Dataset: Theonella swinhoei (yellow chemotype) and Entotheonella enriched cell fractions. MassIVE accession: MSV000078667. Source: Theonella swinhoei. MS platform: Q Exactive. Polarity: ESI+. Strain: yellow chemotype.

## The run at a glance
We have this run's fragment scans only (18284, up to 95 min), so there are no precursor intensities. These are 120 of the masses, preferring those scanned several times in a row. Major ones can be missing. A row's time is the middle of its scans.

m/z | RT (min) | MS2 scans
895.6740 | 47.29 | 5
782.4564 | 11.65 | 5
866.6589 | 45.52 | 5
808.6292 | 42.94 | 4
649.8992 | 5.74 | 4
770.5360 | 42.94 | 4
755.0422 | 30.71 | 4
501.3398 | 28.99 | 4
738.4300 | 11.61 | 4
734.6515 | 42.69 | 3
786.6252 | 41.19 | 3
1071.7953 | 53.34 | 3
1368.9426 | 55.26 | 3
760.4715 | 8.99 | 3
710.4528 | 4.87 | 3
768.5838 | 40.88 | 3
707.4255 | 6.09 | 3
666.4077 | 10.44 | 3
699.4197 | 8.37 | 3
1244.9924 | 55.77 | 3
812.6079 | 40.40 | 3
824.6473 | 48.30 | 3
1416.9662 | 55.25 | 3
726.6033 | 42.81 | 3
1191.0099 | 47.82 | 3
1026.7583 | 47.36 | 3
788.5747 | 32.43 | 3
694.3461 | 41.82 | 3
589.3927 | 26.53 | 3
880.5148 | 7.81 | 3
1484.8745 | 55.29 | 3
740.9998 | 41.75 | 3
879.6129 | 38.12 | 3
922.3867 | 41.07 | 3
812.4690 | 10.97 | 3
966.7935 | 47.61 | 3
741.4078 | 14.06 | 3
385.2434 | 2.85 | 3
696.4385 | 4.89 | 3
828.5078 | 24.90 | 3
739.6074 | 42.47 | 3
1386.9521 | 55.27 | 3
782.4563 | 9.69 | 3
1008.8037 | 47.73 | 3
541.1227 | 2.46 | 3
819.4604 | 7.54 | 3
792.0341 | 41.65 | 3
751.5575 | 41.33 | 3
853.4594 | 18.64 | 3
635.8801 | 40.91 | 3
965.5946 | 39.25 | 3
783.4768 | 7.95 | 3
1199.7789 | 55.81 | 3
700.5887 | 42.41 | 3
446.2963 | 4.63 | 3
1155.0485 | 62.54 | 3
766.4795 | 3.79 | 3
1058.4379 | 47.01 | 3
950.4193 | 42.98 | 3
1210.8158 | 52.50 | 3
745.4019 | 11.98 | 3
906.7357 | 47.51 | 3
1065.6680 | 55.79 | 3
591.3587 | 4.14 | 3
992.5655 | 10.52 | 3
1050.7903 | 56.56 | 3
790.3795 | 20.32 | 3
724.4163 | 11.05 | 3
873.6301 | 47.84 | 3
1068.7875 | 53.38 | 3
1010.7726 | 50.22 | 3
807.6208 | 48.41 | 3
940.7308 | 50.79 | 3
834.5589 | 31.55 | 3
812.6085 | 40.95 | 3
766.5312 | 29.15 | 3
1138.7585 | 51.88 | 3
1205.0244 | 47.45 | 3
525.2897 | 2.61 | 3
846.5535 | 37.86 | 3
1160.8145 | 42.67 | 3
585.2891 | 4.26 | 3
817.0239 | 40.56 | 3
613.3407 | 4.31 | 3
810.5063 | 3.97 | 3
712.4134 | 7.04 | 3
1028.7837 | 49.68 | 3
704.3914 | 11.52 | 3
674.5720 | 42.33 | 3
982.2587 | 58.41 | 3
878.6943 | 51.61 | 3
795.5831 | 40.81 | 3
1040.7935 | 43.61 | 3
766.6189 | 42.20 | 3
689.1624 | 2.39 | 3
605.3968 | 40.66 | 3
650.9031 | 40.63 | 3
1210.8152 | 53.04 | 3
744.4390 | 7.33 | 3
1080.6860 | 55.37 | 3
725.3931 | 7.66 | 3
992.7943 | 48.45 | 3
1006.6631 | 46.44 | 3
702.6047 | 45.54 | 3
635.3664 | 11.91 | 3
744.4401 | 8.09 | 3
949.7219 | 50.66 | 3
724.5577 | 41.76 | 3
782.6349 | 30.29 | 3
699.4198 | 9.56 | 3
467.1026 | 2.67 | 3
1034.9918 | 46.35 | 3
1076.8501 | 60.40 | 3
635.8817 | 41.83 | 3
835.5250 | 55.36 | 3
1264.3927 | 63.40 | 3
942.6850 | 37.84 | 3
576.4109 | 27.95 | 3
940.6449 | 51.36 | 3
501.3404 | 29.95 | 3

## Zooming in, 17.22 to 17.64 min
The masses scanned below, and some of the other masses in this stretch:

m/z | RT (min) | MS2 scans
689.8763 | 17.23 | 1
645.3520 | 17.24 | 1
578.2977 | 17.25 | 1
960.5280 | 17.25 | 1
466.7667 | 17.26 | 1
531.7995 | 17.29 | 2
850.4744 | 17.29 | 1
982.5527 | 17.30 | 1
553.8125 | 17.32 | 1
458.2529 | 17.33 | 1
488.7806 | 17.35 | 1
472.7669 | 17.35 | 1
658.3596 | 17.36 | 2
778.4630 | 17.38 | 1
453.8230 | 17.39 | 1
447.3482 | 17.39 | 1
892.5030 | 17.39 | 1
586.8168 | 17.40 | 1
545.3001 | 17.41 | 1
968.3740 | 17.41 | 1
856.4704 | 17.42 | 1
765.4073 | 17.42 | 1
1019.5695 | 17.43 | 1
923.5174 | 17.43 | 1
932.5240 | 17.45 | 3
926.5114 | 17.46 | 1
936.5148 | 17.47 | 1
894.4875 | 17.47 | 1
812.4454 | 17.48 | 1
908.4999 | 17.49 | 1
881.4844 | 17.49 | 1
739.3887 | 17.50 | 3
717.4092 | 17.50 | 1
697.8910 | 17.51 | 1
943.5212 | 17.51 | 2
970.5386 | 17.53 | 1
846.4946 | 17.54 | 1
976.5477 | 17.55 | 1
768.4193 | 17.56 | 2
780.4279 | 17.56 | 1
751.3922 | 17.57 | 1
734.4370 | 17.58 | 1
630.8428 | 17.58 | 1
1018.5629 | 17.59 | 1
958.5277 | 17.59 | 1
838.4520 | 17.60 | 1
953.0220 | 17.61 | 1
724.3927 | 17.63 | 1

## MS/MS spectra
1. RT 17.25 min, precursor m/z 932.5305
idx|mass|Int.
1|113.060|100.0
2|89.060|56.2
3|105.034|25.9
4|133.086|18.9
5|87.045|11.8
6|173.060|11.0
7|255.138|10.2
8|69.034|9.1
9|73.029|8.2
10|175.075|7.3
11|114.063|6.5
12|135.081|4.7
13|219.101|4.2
Fragments with one fitting formula: 89.060 C4H9O2+, 87.045 C4H7O2+, 73.029 C3H5O2+.

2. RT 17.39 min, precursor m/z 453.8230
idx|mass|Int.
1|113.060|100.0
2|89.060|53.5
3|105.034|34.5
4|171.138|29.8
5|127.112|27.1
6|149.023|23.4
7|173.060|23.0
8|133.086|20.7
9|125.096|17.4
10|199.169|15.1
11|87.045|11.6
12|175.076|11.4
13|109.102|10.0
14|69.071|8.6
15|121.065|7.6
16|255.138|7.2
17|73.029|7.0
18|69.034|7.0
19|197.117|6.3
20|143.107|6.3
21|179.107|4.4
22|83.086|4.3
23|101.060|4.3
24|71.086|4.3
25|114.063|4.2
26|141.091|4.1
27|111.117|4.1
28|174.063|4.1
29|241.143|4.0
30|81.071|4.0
Fragments with one fitting formula: 89.060 C4H9O2+, 87.045 C4H7O2+, 73.029 C3H5O2+, 69.071 C5H9+.

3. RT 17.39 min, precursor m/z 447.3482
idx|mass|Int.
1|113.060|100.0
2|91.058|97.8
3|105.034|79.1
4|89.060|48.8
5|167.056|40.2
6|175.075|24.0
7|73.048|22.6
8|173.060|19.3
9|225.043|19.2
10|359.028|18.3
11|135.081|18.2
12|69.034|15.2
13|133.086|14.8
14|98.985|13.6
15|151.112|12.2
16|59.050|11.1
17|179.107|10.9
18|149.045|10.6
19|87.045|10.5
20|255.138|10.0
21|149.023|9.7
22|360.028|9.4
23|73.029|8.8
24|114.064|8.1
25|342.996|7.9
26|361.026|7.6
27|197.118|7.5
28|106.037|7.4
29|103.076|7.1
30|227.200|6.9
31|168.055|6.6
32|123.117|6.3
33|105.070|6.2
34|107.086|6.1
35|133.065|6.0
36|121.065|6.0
Fragments with one fitting formula: 89.060 C4H9O2+, 87.045 C4H7O2+, 73.029 C3H5O2+, 59.050 C3H7O+.

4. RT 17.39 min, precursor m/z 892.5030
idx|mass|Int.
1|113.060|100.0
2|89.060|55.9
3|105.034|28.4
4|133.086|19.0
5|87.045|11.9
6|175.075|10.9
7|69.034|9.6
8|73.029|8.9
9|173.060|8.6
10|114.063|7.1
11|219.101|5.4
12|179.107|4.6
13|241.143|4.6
Fragments with one fitting formula: 89.060 C4H9O2+, 87.045 C4H7O2+, 73.029 C3H5O2+.

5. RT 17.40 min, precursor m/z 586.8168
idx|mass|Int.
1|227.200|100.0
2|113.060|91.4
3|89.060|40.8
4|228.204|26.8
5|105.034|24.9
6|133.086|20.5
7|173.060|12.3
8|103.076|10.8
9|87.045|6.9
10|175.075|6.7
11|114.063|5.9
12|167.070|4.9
Fragments with one fitting formula: 89.060 C4H9O2+, 87.045 C4H7O2+.

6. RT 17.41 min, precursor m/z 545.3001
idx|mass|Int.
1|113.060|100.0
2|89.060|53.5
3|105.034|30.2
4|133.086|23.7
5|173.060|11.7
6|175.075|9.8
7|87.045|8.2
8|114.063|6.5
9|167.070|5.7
Tentative composition C22H41N8O8+. This spectrum alone may not be enough to confirm it. Confidence 0.52.
Peak assignments:
m/z 87.045 C4H7O2+
m/z 89.060 C4H9O2+
m/z 105.034 C7H5O+
m/z 113.060 C6H9O2+
m/z 167.070 C9H11O3+
m/z 175.075 C11H11O2+

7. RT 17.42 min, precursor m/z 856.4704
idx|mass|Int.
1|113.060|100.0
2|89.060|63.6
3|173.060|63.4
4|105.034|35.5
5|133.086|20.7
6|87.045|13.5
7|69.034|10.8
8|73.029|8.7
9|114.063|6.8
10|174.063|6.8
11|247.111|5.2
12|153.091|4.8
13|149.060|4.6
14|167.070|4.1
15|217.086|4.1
Fragments with one fitting formula: 89.060 C4H9O2+, 87.045 C4H7O2+, 73.029 C3H5O2+.

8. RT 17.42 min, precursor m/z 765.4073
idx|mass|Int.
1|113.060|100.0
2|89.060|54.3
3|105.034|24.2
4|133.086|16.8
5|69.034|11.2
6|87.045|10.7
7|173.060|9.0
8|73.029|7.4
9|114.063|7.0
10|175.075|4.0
Fragments with one fitting formula: 89.060 C4H9O2+, 87.045 C4H7O2+, 73.029 C3H5O2+.

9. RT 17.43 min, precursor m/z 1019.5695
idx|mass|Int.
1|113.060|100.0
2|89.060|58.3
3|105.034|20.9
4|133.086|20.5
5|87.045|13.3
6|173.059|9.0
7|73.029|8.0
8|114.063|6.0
Fragments with one fitting formula: 89.060 C4H9O2+, 87.045 C4H7O2+, 73.029 C3H5O2+.

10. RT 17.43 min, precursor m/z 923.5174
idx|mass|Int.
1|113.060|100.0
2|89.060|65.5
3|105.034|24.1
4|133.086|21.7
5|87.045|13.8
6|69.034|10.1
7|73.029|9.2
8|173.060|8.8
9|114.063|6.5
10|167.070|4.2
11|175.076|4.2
Fragments with one fitting formula: 89.060 C4H9O2+, 87.045 C4H7O2+, 73.029 C3H5O2+.

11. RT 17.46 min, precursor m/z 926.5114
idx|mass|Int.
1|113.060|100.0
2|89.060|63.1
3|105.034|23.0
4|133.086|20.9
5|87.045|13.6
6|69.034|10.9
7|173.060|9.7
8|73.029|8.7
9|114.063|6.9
Tentative composition C47H76NO17+. Confidence 0.53.
Peak assignments:
m/z 69.034 C4H5O+
m/z 73.029 C3H5O2+
m/z 87.045 C4H7O2+
m/z 89.060 C4H9O2+
m/z 105.034 C7H5O+
m/z 113.060 C6H9O2+

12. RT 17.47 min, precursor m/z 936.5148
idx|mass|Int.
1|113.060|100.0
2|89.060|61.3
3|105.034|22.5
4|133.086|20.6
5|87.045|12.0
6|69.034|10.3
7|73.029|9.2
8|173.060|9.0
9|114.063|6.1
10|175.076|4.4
Fragments with one fitting formula: 89.060 C4H9O2+, 87.045 C4H7O2+, 73.029 C3H5O2+.

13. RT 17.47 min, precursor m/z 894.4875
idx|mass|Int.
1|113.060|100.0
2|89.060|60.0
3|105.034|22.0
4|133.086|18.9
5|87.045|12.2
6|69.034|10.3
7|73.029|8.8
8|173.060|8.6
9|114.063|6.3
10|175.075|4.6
Tentative composition C46H72NO16+. Confidence 0.82.
Peak assignments:
m/z 69.034 C4H5O+
m/z 73.029 C3H5O2+
m/z 87.045 C4H7O2+
m/z 89.060 C4H9O2+
m/z 105.034 C7H5O+
m/z 113.060 C6H9O2+
m/z 175.075 C11H11O2+

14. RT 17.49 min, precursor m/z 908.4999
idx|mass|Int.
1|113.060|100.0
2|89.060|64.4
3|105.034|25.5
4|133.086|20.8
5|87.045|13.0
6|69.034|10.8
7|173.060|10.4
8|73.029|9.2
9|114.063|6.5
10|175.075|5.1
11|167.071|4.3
Tentative composition C47H74NO16+. Confidence 0.72.
Peak assignments:
m/z 69.034 C4H5O+
m/z 73.029 C3H5O2+
m/z 87.045 C4H7O2+
m/z 89.060 C4H9O2+
m/z 105.034 C7H5O+
m/z 113.060 C6H9O2+
m/z 167.071 C9H11O3+
m/z 175.075 C11H11O2+

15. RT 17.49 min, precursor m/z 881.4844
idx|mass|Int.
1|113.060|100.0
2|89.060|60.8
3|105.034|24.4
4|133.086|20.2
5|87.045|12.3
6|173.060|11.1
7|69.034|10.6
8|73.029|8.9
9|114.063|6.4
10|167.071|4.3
Fragments with one fitting formula: 89.060 C4H9O2+, 87.045 C4H7O2+, 73.029 C3H5O2+.

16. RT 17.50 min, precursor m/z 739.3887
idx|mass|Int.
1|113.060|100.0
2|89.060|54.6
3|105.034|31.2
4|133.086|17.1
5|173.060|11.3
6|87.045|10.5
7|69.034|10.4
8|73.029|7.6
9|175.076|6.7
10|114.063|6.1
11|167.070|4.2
Fragments with one fitting formula: 89.060 C4H9O2+, 87.045 C4H7O2+, 73.029 C3H5O2+. Ranked ion formulas (unconfirmed): C38H59O14+, score 0.19.

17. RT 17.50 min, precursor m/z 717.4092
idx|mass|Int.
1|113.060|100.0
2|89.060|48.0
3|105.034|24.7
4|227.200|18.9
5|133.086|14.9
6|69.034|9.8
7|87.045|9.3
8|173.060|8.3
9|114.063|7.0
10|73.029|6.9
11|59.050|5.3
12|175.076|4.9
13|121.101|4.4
Fragments with one fitting formula: 89.060 C4H9O2+, 87.045 C4H7O2+, 73.029 C3H5O2+, 59.050 C3H7O+. Ranked ion formulas (unconfirmed): C36H61O14+, score 0.11.

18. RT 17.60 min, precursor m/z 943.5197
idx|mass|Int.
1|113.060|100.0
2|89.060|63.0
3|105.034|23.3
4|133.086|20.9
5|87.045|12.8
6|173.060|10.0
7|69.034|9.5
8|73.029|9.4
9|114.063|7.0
Fragments with one fitting formula: 89.060 C4H9O2+, 87.045 C4H7O2+, 73.029 C3H5O2+.

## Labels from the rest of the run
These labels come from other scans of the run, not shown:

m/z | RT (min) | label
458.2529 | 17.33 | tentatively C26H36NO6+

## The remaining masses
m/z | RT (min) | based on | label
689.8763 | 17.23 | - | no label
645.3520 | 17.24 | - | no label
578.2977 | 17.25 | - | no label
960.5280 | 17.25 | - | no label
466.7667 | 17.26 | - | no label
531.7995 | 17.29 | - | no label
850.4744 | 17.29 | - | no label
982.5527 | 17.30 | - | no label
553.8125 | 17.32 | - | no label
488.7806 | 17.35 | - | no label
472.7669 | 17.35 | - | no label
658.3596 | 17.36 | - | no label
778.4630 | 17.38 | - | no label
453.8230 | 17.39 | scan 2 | no label
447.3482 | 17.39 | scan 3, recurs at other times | no label (perhaps background, or a peak's tail)
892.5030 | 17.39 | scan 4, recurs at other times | no label (perhaps background, or a peak's tail)
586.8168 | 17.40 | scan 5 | no label
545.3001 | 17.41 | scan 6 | tentatively C22H41N8O8+
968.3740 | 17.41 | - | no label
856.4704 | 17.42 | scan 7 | no label
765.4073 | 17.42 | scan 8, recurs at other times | no label (perhaps background, or a peak's tail)
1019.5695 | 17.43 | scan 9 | no label
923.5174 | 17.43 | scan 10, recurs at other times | no label (perhaps background, or a peak's tail)
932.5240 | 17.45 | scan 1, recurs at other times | no label (perhaps background, or a peak's tail)
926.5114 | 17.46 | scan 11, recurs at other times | tentatively C47H76NO17+ (perhaps background, or a peak's tail)
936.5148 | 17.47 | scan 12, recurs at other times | no label (perhaps background, or a peak's tail)
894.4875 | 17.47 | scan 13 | tentatively C46H72NO16+
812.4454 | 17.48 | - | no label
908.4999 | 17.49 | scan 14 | tentatively C47H74NO16+
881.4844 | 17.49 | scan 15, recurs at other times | no label (perhaps background, or a peak's tail)
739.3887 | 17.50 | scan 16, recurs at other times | no label (perhaps background, or a peak's tail)
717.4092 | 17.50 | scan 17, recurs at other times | no label (perhaps background, or a peak's tail)
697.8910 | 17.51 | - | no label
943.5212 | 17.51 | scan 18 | no label
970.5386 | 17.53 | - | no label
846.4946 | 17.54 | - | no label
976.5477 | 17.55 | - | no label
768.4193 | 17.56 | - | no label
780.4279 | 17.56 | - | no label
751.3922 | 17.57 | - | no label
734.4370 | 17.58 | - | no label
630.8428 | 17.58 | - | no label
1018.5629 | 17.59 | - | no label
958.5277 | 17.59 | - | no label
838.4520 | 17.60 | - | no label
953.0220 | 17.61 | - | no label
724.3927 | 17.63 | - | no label